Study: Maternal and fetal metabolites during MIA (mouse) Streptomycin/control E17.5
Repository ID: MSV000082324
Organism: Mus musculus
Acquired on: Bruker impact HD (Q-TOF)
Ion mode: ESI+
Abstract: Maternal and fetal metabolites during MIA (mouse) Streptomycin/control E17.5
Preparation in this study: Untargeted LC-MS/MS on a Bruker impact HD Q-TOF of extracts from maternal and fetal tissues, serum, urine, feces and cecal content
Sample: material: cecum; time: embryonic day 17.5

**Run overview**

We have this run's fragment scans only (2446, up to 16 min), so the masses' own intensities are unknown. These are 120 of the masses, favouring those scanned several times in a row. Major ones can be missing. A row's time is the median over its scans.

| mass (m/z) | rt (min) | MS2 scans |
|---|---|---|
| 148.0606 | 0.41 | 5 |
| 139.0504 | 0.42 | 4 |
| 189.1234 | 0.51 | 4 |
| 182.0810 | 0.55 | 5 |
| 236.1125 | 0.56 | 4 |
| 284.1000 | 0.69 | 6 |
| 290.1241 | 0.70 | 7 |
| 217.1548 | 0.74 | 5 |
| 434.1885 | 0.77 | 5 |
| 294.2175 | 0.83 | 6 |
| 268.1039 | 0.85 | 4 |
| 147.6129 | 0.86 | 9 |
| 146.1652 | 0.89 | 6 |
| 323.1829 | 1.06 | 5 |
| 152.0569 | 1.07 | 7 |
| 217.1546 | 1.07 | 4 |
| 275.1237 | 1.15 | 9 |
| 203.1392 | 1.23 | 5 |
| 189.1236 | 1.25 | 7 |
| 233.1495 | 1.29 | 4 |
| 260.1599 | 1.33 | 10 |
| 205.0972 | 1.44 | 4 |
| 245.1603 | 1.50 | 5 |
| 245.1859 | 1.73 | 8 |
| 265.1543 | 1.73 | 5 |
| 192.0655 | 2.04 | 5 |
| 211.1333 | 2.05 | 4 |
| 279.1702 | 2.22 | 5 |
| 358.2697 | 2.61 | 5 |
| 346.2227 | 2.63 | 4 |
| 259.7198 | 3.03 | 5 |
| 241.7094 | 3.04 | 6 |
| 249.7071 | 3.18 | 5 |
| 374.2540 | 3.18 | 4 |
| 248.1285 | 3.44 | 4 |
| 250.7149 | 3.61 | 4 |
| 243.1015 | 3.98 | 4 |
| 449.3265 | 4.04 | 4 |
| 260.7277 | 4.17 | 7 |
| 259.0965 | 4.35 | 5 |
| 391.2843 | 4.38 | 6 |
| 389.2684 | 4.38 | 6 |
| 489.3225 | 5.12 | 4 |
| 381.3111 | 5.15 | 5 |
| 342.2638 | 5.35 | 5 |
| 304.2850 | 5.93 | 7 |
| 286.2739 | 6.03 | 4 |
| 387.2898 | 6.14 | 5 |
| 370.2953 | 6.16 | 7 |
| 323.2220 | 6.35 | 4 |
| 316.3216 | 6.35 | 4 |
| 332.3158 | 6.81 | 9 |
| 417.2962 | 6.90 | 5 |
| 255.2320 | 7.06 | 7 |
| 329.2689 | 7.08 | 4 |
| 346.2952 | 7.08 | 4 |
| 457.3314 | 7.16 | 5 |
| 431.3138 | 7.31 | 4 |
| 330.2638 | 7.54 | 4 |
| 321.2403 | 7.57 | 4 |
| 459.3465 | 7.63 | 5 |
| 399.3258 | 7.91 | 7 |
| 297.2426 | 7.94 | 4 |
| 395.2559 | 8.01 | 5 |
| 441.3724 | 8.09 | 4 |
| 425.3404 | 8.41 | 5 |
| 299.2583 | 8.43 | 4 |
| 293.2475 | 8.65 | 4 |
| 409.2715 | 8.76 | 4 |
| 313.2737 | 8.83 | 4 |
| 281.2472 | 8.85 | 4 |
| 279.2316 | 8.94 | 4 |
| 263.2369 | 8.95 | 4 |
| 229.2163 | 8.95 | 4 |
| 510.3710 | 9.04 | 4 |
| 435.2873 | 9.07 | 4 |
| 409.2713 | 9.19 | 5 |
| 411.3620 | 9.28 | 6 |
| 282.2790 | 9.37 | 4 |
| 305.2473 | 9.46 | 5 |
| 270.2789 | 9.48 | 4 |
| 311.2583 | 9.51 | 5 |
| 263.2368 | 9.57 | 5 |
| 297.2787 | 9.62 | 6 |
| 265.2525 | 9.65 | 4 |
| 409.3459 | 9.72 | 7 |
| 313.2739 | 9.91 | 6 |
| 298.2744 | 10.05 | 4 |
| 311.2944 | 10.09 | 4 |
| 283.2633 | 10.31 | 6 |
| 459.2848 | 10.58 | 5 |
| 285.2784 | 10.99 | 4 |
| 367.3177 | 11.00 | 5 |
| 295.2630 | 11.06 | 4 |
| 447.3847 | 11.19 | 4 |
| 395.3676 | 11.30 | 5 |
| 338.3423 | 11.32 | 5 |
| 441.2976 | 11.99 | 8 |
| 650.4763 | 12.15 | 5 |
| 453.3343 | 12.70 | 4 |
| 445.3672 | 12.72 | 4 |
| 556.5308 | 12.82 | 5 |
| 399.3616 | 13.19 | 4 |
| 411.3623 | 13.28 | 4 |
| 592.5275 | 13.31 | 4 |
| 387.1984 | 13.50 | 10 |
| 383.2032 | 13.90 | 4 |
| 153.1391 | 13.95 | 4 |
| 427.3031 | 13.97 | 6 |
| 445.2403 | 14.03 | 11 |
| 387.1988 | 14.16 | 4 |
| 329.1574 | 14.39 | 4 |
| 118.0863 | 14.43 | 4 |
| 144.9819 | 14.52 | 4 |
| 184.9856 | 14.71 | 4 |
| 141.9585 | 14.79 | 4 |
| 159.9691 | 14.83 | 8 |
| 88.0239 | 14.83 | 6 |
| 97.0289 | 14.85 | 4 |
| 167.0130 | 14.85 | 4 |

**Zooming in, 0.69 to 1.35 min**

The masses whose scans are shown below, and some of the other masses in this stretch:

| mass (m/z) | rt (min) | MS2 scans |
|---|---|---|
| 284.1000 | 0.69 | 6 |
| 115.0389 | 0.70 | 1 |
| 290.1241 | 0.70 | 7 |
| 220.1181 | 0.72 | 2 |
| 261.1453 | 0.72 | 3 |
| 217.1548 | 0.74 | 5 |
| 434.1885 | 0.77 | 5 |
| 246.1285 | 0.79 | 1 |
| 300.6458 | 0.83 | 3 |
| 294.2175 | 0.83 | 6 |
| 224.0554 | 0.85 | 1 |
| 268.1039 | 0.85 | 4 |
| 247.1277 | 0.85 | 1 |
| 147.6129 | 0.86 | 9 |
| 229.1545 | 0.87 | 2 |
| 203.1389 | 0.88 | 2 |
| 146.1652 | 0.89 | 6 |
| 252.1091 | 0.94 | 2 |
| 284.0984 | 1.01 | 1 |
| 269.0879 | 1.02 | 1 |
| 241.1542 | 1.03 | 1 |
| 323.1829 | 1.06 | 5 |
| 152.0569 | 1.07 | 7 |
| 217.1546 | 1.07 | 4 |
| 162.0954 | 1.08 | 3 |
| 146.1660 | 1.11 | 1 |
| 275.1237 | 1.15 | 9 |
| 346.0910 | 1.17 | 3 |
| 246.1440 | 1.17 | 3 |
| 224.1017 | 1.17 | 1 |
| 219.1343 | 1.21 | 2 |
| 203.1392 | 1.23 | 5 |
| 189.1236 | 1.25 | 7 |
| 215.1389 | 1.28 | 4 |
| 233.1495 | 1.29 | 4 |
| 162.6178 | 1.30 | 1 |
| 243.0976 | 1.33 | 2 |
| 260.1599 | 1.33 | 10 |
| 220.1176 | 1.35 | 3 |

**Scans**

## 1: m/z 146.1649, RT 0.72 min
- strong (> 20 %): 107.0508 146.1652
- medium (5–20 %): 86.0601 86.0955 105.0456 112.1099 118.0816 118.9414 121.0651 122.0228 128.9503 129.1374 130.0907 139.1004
The ion is C7H20N3+.

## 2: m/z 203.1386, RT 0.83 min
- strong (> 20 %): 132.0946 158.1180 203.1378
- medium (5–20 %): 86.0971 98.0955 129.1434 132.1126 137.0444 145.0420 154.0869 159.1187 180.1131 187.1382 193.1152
Ion formula probably C9H19N2O3+.

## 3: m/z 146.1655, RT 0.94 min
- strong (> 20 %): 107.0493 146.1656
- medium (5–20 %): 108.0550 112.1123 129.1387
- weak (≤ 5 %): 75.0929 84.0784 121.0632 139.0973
The ion is C7H20N3+.

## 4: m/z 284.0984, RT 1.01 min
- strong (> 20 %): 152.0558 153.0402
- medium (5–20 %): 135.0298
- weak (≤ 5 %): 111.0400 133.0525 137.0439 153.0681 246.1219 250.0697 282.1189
C10H14N5O5+; most likely C10H13N5O5 as [M+H]+. No structure assigned. Estimated probability 0.95. Class: Purine nucleosides.
Chance of each structure for C10H13N5O5 [M+H]+:
- Guanosine, Nc1nc2c(ncn2C2OC(CO)C(O)C2O)c(=O)[nH]1 (0.21)
- something else (0.79)
Peak assignments:
- 153.0402: C5H5N4O2+

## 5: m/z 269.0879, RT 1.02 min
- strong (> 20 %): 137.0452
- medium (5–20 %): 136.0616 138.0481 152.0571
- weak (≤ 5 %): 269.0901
Inosine, O=c1nc[nH]c2c1ncn2C1OC(CO)C(O)C1O; C10H12N4O5, [M+H]+. No standard was run. Estimated probability 0.90. Class: Purine nucleosides.
Chance of each structure for C10H12N4O5 [M+H]+:
- Inosine, O=c1nc[nH]c2c1ncn2C1OC(CO)C(O)C1O (0.90)
- something else (0.10)
Peak assignments:
- 137.0452: C5H5N4O+ (piece *n1cnc2c(=O)nc[nH]c21)
- 152.0571: C7H8N2O2+•
- 269.0901: C10H13N4O5+ precursor

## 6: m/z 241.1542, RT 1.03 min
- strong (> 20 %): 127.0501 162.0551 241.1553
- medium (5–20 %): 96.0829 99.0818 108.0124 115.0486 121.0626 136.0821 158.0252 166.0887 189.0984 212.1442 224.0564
Ion formula probably C12H21N2O3+.

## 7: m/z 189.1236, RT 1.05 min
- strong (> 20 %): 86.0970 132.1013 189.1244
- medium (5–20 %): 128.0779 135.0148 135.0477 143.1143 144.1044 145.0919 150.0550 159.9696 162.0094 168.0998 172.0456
C8H17N2O3+; most likely C8H16N2O3 as [M+H]+. No structure assigned.

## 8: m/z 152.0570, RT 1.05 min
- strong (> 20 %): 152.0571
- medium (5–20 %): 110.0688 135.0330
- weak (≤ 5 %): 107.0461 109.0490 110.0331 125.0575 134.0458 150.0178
The ion is C5H6N5O+.

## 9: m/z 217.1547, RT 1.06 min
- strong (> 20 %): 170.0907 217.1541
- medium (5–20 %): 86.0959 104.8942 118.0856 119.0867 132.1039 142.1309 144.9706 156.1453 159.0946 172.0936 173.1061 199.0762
Ion formula probably C10H21N2O3+. Another ion of the same compound would help confirm this.

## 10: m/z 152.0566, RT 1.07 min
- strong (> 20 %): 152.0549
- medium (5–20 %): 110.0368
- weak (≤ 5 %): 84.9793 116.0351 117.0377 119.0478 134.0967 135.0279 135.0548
Mass differences fit 2 H2O to 116.0351.

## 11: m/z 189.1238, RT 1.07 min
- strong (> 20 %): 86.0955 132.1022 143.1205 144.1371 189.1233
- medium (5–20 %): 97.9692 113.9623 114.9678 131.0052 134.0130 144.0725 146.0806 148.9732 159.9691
C8H17N2O3+; most likely C8H16N2O3 as [M+H]+. No structure assigned.

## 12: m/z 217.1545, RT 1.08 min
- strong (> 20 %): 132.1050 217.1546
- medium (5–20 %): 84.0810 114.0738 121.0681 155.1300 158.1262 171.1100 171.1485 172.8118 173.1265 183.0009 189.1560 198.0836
Ion formula probably C10H21N2O3+. Another ion of the same compound would help confirm this.

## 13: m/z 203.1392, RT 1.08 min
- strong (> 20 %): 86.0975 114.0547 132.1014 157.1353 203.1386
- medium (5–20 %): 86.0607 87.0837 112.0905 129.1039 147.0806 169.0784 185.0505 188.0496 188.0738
C9H19N2O3+; most likely C9H18N2O3 as [M+H]+. No structure assigned.

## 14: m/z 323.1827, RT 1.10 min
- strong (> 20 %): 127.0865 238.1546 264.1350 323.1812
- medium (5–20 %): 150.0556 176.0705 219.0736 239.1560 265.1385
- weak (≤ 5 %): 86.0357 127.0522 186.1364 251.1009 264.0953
Ion formula probably C14H23N6O3+. Estimated probability 0.58.
Peak assignments:
- 127.0865: C6H11N2O+
- 150.0556: C8H8NO2+
- 176.0705: C10H10NO2+
- 238.1546: C12H20N3O2+
- 264.1350: C13H18N3O3+
- 323.1812: C14H23N6O3+ precursor

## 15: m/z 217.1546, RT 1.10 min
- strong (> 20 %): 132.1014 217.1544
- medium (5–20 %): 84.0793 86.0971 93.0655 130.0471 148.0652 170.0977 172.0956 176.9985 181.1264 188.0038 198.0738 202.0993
Low-mass fragments fit 86.0971 C5H12N+. Commonly read as 86.0971 (leucine or isoleucine immonium), though other structures fit.

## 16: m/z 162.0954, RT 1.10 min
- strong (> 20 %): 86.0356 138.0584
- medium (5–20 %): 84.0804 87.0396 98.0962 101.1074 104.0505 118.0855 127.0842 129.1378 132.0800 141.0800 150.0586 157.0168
Low-mass fragments fit 101.1074 C5H13N2+, 98.0962 C6H12N+, 84.0804 C5H10N+.

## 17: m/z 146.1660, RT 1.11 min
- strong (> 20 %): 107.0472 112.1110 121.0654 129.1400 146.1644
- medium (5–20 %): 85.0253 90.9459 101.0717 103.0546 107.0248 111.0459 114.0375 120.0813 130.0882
Mass differences fit NH3 to 129.1400.

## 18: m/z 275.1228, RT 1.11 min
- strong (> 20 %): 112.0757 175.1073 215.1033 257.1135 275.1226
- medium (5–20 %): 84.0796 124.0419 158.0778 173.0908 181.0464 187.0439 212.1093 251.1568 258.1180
C11H19N2O6+; most likely C11H18N2O6 as [M+H]+. No structure assigned. This scan alone may not settle the call. Estimated probability 0.73.
Peak assignments:
- 112.0757: C6H10NO+
- 175.1073: C7H15N2O3+
- 181.0464: C4H9N2O6+
- 215.1033: C9H15N2O4+
- 257.1135: C11H17N2O5+
- 275.1226: C11H19N2O6+ precursor

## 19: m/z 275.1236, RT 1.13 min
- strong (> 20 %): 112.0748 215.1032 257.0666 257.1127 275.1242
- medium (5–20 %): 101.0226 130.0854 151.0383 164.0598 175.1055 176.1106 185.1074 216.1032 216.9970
C11H19N2O6+; most likely C11H18N2O6 as [M+H]+. No structure assigned. Estimated probability 0.71.
Chance of each structure for C11H18N2O6 [M+H]+:
- Palythine-serine, COC1=C(N)CC(O)(CO)CC1=NC(CO)C(=O)O (0.22)
- CC(=O)NCCCC(NC(=O)CCC(=O)O)C(=O)O (in silico) (0.08)
- something else (0.70)
Peak assignments:
- 101.0226: C4H5O3+
- 112.0748: C6H10NO+
- 130.0854: C6H12NO2+
- 151.0383: C8H7O3+
- 215.1032: C9H15N2O4+
- 257.1127: C11H17N2O5+
- 275.1242: C11H19N2O6+ precursor

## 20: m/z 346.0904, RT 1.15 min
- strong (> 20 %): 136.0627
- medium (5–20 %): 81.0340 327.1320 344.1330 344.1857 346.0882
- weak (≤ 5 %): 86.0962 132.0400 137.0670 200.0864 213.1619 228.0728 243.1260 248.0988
C11H17N5O6P+; most likely C11H16N5O6P as [M+H]+. No structure assigned. This scan alone may not settle the call. Estimated probability 0.89.
Chance of each structure for C11H16N5O6P [M+H]+:
- COC1CC(n2cnc3c(N)ncnc32)OC1COP(=O)(O)O (0.15)
- COP(=O)(O)OCC1OC(n2cnc3c(N)ncnc32)CC1O (0.12)
- something else (0.73)
Peak assignments:
- 81.0340: C5H5O+
- 86.0962: C5H12N+
- 346.0882: C11H17N5O6P+ precursor

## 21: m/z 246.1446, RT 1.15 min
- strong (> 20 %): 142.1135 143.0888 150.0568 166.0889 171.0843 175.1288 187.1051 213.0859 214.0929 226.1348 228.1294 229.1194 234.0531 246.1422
Ion formula probably C10H20N3O4+. Some main peaks are unassigned, so the spectrum may be mixed.

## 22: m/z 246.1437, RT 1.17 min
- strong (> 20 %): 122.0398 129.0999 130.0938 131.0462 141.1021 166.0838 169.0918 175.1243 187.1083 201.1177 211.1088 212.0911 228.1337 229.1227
Mass differences fit H2O to 228.1337. Low-mass fragments fit 141.1021 C7H13N2O+.

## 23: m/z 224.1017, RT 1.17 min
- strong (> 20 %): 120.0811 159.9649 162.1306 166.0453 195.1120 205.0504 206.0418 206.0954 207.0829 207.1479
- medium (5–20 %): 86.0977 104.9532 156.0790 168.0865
Low-mass fragments fit 120.0811 C8H10N+. Commonly read as 120.0811 (phenylalanine immonium), though other structures fit.

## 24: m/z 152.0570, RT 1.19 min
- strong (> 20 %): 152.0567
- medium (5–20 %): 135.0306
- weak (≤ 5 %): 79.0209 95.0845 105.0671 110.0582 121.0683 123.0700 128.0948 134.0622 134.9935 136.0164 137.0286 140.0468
The ion is C5H6N5O+. This scan alone may not settle the call.

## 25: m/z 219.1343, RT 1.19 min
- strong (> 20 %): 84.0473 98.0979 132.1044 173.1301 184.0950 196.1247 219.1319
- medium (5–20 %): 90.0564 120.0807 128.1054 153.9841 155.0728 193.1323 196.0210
Mass differences fit CH2O2 to 173.1301.

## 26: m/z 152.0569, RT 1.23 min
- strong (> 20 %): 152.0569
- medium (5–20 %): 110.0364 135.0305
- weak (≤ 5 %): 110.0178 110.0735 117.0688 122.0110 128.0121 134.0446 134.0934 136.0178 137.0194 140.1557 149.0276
The ion is C5H6N5O+.

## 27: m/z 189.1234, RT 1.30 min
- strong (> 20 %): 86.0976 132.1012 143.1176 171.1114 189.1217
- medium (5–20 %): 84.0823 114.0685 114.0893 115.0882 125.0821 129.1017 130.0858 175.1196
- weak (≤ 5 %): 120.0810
Mass differences fit CH2O2 to 143.1176. Low-mass fragments fit 143.1176 C7H15N2O+.

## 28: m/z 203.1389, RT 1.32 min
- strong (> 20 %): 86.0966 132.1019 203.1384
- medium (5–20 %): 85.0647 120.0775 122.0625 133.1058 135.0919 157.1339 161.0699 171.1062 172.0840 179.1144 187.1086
C9H19N2O3+; most likely C9H18N2O3 as [M+H]+. No structure assigned. Estimated probability 0.95. Class: Carboxylic acids and derivatives.
Chance of each structure for C9H18N2O3 [M+H]+:
- Ala-Leu, CC(C)CC(NC(=O)C(C)N)C(=O)O (0.35)
- Ala-Ile, CCC(C)C(NC(=O)C(C)N)C(=O)O (0.16)
- something else (0.49)
Peak assignments:
- 85.0647: C5H9O+
- 86.0966: C5H12N+
- 132.1019: C6H14NO2+
- 135.0919: C8H11N2+
- 157.1339: C8H17N2O+
- 187.1086: C8H15N2O3+
- 203.1384: C9H19N2O3+ precursor

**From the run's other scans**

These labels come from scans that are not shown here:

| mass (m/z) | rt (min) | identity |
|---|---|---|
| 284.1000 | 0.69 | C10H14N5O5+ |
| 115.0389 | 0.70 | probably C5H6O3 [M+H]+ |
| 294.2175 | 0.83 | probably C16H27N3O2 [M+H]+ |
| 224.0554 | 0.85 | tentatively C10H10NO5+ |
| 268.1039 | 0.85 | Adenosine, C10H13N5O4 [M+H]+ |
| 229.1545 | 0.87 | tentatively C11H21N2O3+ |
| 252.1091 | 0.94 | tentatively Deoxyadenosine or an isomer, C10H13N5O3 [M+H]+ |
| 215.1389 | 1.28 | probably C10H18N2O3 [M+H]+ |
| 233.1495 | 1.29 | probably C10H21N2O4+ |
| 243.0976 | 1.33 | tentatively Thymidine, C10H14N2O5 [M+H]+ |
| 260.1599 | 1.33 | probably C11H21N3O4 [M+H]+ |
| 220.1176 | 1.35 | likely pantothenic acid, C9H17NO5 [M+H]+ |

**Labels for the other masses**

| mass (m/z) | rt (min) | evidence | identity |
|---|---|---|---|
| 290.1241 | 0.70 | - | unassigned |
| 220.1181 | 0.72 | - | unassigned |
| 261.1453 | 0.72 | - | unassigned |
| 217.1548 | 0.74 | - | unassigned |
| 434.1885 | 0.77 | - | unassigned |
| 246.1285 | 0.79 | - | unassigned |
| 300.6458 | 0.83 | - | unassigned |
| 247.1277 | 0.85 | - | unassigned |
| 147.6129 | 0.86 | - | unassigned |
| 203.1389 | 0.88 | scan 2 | tentatively C9H19N2O3+ |
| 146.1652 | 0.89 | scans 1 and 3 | probably C7H20N3+ |
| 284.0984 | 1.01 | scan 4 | probably C10H13N5O5 [M+H]+ |
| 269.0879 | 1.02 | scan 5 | Inosine, C10H12N4O5 [M+H]+ |
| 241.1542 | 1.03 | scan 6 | tentatively C12H21N2O3+ |
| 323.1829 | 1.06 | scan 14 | tentatively C14H23N6O3+ |
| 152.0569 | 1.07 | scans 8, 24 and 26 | probably C5H6N5O+ |
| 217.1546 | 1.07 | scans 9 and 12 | tentatively C10H21N2O3+ |
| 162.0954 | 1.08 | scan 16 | unassigned |
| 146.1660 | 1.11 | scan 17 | unassigned |
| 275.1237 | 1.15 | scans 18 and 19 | probably C11H18N2O6 [M+H]+ |
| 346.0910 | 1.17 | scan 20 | probably C11H16N5O6P [M+H]+ |
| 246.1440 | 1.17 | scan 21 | tentatively C10H20N3O4+ (the spectrum may be mixed) |
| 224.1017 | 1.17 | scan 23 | unassigned |
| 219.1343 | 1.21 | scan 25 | unassigned |
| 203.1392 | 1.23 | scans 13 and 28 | probably C9H18N2O3 [M+H]+ |
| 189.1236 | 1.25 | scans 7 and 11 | probably C8H16N2O3 [M+H]+ |
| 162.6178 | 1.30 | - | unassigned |